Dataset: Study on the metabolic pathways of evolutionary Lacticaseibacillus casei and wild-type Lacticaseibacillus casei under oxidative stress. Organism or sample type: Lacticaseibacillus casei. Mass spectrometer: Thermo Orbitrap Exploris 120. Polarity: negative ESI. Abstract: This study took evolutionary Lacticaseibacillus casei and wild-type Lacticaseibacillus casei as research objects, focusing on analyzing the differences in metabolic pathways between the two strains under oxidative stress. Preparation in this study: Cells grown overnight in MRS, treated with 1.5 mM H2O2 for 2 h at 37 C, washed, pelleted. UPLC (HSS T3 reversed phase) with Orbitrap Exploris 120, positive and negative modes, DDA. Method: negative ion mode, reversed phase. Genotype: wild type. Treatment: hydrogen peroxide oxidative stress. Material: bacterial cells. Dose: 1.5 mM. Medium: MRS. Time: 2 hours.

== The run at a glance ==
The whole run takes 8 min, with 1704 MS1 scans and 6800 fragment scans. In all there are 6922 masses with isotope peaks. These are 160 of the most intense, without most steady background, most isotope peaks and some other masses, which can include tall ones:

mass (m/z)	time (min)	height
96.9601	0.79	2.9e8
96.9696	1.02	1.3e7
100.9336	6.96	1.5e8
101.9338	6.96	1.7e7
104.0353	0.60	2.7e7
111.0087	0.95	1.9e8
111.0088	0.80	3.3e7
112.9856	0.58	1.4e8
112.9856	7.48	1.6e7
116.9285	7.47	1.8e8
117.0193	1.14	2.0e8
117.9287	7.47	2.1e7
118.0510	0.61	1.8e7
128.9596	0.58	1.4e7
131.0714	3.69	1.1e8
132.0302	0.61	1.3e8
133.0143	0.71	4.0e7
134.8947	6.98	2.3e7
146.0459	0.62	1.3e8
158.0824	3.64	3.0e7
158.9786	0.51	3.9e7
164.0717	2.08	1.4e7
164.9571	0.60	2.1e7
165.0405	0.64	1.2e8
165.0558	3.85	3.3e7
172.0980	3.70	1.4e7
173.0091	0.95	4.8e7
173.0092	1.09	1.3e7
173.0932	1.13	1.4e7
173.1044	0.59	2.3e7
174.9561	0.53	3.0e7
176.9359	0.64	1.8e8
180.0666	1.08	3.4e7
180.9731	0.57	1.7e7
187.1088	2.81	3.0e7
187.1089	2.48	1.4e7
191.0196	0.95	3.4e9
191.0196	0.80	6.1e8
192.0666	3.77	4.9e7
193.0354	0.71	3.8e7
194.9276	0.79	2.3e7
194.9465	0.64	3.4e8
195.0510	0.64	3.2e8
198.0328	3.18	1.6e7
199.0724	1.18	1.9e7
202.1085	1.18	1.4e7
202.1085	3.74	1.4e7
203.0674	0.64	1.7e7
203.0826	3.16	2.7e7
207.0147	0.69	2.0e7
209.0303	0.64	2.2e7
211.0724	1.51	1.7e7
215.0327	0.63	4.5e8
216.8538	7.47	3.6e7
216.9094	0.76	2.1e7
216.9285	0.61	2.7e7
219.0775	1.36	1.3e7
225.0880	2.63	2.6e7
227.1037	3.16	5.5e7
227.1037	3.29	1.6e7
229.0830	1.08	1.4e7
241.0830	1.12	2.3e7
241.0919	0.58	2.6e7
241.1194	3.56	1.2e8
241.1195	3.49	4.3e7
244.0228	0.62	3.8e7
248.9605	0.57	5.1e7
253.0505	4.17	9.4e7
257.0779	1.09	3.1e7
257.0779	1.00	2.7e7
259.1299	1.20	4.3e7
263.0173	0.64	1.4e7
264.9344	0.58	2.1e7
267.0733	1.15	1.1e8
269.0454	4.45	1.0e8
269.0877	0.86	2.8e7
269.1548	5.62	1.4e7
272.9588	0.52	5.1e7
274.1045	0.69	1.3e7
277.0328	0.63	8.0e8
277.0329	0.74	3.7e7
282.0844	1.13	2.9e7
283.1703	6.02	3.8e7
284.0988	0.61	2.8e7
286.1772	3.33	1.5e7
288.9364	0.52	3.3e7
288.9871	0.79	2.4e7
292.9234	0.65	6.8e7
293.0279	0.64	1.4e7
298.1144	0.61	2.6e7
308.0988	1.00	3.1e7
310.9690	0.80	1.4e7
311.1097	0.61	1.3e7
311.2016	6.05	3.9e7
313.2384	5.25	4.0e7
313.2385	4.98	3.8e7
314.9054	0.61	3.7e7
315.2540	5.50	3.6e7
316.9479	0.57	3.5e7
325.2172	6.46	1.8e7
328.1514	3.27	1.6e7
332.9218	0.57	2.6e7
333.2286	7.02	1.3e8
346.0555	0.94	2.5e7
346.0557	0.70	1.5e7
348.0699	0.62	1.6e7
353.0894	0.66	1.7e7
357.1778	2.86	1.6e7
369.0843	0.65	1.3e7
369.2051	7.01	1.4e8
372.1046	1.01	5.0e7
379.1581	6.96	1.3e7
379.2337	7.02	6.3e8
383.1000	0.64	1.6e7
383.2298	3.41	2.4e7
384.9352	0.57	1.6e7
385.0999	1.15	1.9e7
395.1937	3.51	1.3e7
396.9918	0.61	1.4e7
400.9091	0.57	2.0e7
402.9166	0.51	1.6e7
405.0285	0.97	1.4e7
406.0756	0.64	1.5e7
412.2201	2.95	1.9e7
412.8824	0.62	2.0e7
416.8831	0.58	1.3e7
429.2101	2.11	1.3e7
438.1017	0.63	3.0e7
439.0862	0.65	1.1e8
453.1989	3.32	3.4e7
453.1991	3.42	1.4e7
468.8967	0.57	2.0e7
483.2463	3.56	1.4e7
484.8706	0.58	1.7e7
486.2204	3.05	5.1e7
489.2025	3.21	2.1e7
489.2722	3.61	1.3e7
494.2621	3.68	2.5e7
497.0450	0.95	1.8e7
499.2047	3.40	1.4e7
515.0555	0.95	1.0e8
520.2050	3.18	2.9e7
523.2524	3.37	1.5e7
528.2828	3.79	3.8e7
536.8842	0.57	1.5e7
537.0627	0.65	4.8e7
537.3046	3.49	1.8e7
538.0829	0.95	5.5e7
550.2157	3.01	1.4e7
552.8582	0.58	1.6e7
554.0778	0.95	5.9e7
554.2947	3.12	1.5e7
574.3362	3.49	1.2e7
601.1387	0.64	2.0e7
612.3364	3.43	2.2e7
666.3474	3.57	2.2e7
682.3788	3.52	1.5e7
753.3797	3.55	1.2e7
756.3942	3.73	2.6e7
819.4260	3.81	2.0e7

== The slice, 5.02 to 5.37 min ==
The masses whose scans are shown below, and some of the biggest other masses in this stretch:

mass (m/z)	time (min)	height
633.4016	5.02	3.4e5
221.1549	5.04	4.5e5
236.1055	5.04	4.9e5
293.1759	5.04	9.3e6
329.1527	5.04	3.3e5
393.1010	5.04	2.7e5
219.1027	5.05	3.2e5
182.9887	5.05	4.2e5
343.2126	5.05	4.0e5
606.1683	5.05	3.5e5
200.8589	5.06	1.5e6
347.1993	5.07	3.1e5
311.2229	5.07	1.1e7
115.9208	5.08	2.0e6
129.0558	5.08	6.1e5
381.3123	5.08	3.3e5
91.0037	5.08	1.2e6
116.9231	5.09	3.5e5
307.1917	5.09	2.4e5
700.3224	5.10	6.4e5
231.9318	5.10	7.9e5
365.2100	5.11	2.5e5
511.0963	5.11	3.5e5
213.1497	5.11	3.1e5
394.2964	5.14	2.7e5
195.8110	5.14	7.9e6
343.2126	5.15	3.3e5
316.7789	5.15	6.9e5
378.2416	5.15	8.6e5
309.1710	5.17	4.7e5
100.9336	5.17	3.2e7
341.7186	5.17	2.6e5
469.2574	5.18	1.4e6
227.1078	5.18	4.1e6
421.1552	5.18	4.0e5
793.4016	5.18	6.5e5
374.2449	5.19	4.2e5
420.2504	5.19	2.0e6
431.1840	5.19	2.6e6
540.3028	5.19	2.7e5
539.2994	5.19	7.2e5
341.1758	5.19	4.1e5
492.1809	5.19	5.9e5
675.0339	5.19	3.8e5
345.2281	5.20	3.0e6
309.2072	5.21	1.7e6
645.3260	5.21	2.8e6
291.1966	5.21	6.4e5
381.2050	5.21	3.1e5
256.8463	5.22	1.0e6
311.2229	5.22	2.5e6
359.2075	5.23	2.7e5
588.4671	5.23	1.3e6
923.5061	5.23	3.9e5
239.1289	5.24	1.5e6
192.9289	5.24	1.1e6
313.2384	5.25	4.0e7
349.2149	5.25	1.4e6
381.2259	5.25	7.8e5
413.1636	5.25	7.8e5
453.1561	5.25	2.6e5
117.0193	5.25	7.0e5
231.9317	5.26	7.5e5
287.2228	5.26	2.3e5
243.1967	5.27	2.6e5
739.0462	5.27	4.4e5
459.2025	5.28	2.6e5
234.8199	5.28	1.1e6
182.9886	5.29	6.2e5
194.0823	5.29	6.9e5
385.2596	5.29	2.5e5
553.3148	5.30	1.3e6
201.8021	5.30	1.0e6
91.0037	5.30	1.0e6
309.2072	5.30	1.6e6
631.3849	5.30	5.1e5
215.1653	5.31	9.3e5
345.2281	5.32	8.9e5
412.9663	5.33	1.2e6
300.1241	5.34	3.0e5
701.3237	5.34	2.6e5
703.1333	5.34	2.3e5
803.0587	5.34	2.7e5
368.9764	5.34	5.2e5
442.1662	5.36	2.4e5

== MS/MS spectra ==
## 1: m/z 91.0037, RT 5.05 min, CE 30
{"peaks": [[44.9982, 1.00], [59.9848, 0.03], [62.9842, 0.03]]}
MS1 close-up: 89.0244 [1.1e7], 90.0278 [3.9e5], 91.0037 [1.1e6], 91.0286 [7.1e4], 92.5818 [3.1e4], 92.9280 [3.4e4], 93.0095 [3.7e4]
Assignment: Composition C2H3O4-; not identified further. A better scan would help confirm this.
Peak formulas, by exact mass:
44.9982 CHO2- (CH2O2 lost)

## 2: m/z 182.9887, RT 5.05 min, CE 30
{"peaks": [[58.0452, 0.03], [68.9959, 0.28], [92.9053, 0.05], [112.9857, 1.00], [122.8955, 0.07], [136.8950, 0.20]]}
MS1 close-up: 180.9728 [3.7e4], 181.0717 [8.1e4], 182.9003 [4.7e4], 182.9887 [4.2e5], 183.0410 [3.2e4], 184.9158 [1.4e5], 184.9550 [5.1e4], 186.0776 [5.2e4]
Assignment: Reads as inorganic or metal-containing ion.

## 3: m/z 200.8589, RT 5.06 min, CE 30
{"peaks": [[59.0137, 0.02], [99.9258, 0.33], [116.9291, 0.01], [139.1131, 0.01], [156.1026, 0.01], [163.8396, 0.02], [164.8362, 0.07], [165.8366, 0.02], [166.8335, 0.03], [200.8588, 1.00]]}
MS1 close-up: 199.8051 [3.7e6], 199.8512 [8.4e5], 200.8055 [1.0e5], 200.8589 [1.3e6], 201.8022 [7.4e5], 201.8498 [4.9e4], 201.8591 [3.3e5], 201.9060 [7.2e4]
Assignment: Reads as inorganic or metal-containing ion.

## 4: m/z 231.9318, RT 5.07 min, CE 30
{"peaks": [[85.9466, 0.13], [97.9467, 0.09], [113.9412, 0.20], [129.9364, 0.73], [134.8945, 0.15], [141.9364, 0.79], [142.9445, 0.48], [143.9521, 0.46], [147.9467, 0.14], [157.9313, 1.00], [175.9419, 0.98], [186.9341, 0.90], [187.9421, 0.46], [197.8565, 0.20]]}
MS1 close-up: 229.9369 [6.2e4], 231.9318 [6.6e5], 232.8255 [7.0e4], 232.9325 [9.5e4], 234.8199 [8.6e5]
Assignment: Reads as inorganic or metal-containing ion.

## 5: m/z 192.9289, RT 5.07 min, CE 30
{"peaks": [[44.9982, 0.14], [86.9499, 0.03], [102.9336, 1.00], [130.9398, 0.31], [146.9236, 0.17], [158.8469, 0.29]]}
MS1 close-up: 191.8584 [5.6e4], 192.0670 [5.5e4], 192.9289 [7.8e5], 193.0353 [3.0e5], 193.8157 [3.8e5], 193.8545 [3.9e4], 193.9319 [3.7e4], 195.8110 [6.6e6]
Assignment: Reads as inorganic or metal-containing ion.

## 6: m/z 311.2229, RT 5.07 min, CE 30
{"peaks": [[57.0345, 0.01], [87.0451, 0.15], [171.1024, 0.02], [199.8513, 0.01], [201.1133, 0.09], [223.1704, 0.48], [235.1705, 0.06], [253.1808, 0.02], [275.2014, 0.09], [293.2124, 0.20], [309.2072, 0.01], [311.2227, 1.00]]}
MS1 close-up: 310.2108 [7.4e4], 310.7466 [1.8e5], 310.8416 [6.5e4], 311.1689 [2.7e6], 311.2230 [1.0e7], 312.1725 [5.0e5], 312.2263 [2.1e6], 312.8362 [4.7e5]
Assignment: Composition C18H31O4-; not identified further. Class: Fatty Acyls.
Peak formulas, by exact mass:
311.2227 C18H31O4- precursor
293.2124 C18H29O3- (H2O lost)
275.2014 C18H27O2- (2 H2O lost)
235.1705 C15H23O2- (C3H8O2 lost)
223.1704 C14H23O2- (C4H8O2 lost)
201.1133 C10H17O4-
171.1024 C9H15O3-
87.0451 C4H7O2-

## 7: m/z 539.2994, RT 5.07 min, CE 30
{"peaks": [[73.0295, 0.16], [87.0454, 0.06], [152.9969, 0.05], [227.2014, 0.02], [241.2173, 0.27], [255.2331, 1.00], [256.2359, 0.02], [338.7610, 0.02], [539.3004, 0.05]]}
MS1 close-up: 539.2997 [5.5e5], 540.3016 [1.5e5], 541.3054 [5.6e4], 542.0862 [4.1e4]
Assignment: C25H48O10P-; most likely C25H49O10P as [M-H]-. No structure assigned.
Peak formulas, by exact mass:
539.3004 C25H48O10P- precursor
255.2331 C16H31O2-
241.2173 C15H29O2-
87.0454 C4H7O2-
73.0295 C3H5O2-

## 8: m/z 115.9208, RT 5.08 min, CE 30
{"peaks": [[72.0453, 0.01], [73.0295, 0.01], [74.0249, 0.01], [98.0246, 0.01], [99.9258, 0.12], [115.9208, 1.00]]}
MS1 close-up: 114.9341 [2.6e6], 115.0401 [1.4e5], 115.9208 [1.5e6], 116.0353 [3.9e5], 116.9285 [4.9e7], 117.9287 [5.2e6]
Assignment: No confident match or formula.

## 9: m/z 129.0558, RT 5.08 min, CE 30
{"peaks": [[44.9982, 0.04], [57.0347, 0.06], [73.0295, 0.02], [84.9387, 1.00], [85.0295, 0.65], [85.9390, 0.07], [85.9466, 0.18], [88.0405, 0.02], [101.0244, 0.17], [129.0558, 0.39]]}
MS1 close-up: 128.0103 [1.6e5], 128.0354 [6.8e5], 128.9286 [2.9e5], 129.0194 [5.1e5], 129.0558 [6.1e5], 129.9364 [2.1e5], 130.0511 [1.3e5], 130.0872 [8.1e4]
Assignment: Composition C6H9O3-; not identified further. The spectrum may be mixed.

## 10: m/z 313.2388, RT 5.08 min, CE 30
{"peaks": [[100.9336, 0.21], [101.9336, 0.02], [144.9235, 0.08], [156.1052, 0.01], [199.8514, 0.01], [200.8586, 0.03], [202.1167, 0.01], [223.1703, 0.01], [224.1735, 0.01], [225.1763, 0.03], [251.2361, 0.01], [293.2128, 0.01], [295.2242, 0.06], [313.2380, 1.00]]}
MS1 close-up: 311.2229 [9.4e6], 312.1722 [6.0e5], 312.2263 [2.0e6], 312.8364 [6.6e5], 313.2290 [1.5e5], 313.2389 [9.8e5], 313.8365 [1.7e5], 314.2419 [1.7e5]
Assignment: Composition C18H33O4-; not identified further. The spectrum may be mixed.

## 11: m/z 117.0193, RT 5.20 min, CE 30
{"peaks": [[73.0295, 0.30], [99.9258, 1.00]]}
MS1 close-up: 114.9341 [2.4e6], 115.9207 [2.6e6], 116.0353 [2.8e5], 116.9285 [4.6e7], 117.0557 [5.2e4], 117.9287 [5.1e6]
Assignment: Composition C4H5O4-; not identified further. The spectrum may be mixed.

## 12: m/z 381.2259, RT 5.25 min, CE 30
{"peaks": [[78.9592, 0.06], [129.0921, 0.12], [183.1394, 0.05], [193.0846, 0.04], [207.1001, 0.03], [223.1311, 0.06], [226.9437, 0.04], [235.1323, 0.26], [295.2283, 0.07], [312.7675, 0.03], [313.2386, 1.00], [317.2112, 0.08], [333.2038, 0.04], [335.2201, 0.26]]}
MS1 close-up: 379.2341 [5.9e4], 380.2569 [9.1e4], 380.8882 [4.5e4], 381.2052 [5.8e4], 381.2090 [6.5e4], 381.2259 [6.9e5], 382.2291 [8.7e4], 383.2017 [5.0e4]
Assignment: Elutes with scan 10, and the two masses fit one molecule, C18H34O4, as [M-H]- there and [M-H+HCOONa]- here. That would make the ion C19H34NaO6-.
Peak formulas, by exact mass:
335.2201 C18H32NaO4- (CH2O2 lost)
333.2038 C18H30NaO4- (CH4O2 lost)
313.2386 C18H33O4- (CHNaO2 lost)
295.2283 C18H31O3- (CH3NaO3 lost)
235.1323 C12H20NaO3-
223.1311 C11H20NaO3-
193.0846 C9H14NaO3-
183.1394 C11H19O2-
129.0921 C7H13O2-

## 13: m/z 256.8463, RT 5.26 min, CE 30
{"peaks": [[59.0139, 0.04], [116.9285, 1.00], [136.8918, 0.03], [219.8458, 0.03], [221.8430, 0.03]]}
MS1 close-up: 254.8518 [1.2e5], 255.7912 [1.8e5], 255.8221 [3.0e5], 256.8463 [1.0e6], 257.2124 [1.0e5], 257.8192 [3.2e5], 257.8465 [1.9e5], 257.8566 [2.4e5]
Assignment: Reads as inorganic or metal-containing ion.

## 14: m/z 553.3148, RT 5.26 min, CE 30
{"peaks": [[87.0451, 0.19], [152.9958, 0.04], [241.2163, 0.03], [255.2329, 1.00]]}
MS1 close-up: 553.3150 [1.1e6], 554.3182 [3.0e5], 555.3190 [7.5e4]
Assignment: Ion formula probably C26H50O10P-.
Peak formulas, by exact mass:
255.2329 C16H31O2-
87.0451 C4H7O2-

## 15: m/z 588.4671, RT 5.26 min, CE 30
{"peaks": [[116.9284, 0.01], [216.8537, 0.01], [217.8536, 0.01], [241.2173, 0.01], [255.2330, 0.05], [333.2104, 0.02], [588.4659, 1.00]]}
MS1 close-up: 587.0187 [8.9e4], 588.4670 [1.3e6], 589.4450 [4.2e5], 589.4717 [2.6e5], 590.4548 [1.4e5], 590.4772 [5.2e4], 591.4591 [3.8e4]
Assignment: Candidate ion formulas, none certain: C33H66NO5S-, score 0.24.

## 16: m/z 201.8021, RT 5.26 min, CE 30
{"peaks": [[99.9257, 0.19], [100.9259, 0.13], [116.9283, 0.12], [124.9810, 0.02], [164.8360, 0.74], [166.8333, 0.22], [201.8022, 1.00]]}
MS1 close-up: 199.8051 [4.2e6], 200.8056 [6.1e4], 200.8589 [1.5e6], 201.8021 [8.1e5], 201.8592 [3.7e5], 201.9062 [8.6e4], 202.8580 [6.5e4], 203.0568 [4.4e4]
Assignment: Reads as inorganic or metal-containing ion.

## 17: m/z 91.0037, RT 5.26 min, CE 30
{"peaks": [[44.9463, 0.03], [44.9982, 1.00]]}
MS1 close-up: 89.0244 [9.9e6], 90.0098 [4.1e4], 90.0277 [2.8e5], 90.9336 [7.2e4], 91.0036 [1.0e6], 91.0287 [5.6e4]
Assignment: Composition C2H3O4-; not identified further. A better scan would help confirm this.
Peak formulas, by exact mass:
44.9982 CHO2- (CH2O2 lost)

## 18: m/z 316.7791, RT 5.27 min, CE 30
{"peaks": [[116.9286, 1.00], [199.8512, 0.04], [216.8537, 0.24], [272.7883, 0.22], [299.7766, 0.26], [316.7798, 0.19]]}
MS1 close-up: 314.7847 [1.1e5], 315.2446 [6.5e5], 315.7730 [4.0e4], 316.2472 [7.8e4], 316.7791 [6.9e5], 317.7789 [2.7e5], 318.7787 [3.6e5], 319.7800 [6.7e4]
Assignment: Reads as inorganic or metal-containing ion.

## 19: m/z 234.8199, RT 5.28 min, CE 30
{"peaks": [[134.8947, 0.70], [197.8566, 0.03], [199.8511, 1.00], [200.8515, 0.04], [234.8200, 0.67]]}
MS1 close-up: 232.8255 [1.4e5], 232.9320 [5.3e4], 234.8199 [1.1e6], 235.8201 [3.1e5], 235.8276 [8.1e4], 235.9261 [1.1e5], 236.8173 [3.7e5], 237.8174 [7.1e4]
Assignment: Reads as inorganic or metal-containing ion.

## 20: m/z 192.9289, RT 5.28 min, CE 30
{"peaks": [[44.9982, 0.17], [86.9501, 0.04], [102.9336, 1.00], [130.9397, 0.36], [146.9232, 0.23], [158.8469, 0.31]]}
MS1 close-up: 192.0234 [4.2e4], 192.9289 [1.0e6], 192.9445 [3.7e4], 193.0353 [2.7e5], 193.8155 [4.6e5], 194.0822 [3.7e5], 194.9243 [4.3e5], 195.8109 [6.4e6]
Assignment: Reads as inorganic or metal-containing ion.

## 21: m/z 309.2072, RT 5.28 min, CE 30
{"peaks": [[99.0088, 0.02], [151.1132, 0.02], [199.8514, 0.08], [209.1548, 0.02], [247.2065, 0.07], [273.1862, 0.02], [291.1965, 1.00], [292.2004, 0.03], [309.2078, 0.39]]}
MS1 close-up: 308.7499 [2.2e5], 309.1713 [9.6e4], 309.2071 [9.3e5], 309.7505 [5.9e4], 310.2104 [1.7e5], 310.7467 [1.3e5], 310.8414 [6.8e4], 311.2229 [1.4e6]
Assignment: Tentatively the lipid FA 18:3;O2 (C18H30O4, [M-H]-).
Peak formulas, by exact mass:
309.2078 C18H29O4- precursor
291.1965 C18H27O3- (H2O lost)
247.2065 C17H27O- (CH2O3 lost)

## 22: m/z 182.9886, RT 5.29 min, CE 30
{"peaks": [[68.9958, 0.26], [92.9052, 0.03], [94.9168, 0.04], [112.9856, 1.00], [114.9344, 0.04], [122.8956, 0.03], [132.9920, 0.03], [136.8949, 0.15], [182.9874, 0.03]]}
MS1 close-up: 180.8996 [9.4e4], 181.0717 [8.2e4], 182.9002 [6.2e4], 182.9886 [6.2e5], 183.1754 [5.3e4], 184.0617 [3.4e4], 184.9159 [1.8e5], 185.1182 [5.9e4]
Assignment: Reads as inorganic or metal-containing ion.

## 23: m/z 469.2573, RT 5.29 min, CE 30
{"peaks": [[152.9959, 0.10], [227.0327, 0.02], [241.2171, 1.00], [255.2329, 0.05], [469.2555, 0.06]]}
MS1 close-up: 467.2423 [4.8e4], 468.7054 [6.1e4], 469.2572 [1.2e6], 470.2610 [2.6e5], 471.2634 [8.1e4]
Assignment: lysophosphatidylglycerol; LPG 15:0; C21H43O9P; [M-H]-.
Peak formulas, by exact mass:
469.2555 C21H42O9P- precursor
241.2171 C15H29O2-
152.9959 C3H6O5P-

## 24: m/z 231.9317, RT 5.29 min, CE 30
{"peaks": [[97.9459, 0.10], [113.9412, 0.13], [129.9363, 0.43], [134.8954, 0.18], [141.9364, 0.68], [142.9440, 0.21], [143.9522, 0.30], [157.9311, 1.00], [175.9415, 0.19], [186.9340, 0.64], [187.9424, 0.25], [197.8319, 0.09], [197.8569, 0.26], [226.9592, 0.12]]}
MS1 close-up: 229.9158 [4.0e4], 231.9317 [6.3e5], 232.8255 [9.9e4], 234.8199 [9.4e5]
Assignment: Reads as inorganic or metal-containing ion.

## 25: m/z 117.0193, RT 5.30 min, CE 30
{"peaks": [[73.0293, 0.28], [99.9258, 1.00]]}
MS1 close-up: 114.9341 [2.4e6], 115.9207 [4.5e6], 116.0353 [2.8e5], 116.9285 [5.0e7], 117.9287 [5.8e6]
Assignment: Composition C4H5O4-; not identified further. The spectrum may be mixed.

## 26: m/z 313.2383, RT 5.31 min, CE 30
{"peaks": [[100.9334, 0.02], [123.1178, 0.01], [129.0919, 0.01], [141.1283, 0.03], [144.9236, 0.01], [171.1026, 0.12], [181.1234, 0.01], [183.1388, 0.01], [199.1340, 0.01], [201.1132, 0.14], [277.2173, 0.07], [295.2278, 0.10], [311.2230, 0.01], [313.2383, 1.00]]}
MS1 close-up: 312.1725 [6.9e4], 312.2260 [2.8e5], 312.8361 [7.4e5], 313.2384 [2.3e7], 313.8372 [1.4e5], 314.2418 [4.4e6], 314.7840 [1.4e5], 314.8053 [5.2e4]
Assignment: Composition C18H33O4-; not identified further. Class: Fatty Acyls.
Peak formulas, by exact mass:
313.2383 C18H33O4- precursor
295.2278 C18H31O3- (H2O lost)
277.2173 C18H29O2- (2 H2O lost)
201.1132 C10H17O4-
199.1340 C11H19O3-
183.1388 C11H19O2-
171.1026 C9H15O3-
141.1283 C9H17O-
129.0919 C7H13O2-

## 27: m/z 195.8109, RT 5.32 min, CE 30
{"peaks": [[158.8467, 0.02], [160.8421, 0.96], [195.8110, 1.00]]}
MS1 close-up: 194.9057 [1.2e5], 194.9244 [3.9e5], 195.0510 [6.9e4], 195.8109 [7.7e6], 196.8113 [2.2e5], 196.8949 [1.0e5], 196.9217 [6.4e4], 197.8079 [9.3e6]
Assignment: Reads as inorganic or metal-containing ion.

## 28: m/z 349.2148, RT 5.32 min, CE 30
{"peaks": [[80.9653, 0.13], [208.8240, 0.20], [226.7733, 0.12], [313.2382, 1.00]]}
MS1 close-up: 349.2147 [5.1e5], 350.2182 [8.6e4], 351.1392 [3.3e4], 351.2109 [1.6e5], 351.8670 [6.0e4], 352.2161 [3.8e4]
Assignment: This mass peaks at the same time as that of scan 10, and together they fit one molecule, C18H34O4, as [M-H]- there and [M+Cl]- here. The ion is then C18H34ClO4-.
Peak formulas, by exact mass:
313.2382 C18H33O4- (HCl lost)

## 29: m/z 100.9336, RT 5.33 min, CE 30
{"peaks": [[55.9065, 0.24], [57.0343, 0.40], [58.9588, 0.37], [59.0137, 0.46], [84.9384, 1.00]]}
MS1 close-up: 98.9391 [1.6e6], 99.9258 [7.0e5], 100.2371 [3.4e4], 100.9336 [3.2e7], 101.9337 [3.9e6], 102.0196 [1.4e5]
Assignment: Unassigned.

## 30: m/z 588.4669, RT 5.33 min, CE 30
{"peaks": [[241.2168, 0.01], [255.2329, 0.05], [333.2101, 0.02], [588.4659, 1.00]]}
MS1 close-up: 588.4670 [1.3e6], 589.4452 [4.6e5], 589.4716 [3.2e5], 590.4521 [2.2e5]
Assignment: Ion formula probably C33H66NO5S-.
Peak formulas, by exact mass:
588.4659 C33H66NO5S- precursor
333.2101 C17H33O4S-
255.2329 C16H31O2-
241.2168 C15H29O2-
Chance of each structure for C33H67NO5S [M-H]-:
2-(hexadecanoylamino)-3-hydroxyheptadecane-1-sulfonic acid, CCCCCCCCCCCCCCCC(=O)NC(CS(=O)(=O)O)C(O)CCCCCCCCCCCCCC 0.21
not listed 0.79

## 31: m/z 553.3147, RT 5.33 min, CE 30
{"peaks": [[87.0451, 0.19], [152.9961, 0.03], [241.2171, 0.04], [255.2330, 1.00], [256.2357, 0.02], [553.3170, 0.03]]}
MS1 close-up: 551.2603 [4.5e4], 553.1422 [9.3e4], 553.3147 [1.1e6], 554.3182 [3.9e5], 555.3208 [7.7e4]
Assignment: Ion formula probably C26H50O10P-.
Peak formulas, by exact mass:
553.3170 C26H50O10P- precursor
255.2330 C16H31O2-
87.0451 C4H7O2-

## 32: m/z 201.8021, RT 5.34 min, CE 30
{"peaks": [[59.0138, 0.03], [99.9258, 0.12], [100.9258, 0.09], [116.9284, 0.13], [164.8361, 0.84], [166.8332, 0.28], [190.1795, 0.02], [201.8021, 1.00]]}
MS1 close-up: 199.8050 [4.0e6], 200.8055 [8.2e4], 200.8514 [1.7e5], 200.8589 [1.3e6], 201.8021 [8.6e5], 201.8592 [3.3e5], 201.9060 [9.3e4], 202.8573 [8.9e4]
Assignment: Reads as inorganic or metal-containing ion.

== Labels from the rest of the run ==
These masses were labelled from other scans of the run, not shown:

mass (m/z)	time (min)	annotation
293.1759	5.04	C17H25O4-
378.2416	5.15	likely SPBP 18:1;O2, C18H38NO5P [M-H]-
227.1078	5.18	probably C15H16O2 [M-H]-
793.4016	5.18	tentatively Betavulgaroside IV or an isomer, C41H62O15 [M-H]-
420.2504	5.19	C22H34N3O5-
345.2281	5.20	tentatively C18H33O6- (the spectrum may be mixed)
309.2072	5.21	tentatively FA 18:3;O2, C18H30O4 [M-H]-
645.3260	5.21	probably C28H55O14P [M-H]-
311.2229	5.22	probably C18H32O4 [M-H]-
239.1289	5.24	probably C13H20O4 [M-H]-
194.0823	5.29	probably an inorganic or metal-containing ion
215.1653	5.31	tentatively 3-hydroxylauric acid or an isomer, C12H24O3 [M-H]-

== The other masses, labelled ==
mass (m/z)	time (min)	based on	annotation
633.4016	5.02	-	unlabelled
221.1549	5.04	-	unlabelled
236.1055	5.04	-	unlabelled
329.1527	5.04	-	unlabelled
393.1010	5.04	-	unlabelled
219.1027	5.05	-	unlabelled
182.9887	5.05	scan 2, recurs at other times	probably an inorganic or metal-containing ion (perhaps background, or a peak's tail)
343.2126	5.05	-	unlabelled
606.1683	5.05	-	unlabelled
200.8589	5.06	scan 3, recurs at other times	probably an inorganic or metal-containing ion (perhaps background, or a peak's tail)
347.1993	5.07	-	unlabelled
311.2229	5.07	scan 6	C18H31O4-
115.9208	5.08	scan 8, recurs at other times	unlabelled (perhaps background, or a peak's tail)
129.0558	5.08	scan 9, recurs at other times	probably C6H9O3- (the spectrum may be mixed) (perhaps background, or a peak's tail)
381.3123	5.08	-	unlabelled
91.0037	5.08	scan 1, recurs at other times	probably C2H3O4- (perhaps background, or a peak's tail)
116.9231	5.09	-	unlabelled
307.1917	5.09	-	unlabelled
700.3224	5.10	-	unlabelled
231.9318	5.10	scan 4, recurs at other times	probably an inorganic or metal-containing ion (perhaps background, or a peak's tail)
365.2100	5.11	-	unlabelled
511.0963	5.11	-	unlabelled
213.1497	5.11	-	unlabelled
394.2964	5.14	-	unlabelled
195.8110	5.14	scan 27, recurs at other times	probably an inorganic or metal-containing ion (perhaps background, or a peak's tail)
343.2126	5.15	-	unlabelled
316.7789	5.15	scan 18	probably an inorganic or metal-containing ion
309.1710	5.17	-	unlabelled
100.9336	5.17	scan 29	unlabelled
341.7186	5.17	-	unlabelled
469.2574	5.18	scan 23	LPG 15:0, C21H43O9P [M-H]-
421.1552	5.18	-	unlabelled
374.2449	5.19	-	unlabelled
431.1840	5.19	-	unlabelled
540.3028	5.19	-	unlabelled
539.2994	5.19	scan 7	probably C25H49O10P [M-H]-
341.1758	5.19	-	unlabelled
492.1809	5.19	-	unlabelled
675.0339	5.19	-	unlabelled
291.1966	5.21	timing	probably [M-H-H2O]- of the molecule that gives 309.2072 (tentatively FA 18:3;O2)
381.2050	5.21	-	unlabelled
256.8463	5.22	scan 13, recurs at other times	probably an inorganic or metal-containing ion (perhaps background, or a peak's tail)
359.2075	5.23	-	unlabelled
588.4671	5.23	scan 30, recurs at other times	tentatively C33H66NO5S- (perhaps background, or a peak's tail)
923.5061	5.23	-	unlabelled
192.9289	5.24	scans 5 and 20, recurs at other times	probably an inorganic or metal-containing ion (perhaps background, or a peak's tail)
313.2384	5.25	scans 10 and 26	probably C18H33O4- (the spectrum may be mixed), which with 349.2149 and 381.2259 fits [M-H]- of C18H34O4
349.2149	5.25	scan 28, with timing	probably [M+Cl]- of the molecule that gives 313.2384 (C18H34O4)
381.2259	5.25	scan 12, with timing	probably [M-H+HCOONa]- of the molecule that gives 313.2384 (C18H34O4)
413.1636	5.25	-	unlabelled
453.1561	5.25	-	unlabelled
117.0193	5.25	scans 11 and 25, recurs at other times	probably C4H5O4- (the spectrum may be mixed) (perhaps background, or a peak's tail)
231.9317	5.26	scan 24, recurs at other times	probably an inorganic or metal-containing ion (perhaps background, or a peak's tail)
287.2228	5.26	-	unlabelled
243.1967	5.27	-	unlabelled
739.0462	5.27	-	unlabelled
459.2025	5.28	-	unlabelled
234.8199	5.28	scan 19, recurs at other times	probably an inorganic or metal-containing ion (perhaps background, or a peak's tail)
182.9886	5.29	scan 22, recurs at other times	probably an inorganic or metal-containing ion (perhaps background, or a peak's tail)
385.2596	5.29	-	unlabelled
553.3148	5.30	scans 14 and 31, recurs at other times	tentatively C26H50O10P- (perhaps background, or a peak's tail)
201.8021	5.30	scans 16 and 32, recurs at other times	probably an inorganic or metal-containing ion (perhaps background, or a peak's tail)
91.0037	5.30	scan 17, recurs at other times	probably C2H3O4- (perhaps background, or a peak's tail)
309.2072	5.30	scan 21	tentatively FA 18:3;O2, C18H30O4 [M-H]-
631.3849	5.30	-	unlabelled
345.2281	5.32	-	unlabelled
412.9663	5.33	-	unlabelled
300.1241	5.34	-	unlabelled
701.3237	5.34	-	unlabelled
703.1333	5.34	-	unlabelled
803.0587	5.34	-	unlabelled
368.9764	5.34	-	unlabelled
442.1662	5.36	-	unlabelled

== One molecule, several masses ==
- At 5.21 min, 2 masses probably come from one molecule, tentatively FA 18:3;O2 (C18H30O4): 309.2072 [M-H]- and 291.1966 [M-H-H2O]-.
- At 5.25 min, 3 masses probably come from one molecule, C18H34O4: 313.2384 [M-H]-, 349.2149 [M+Cl]- and 381.2259 [M-H+HCOONa]-.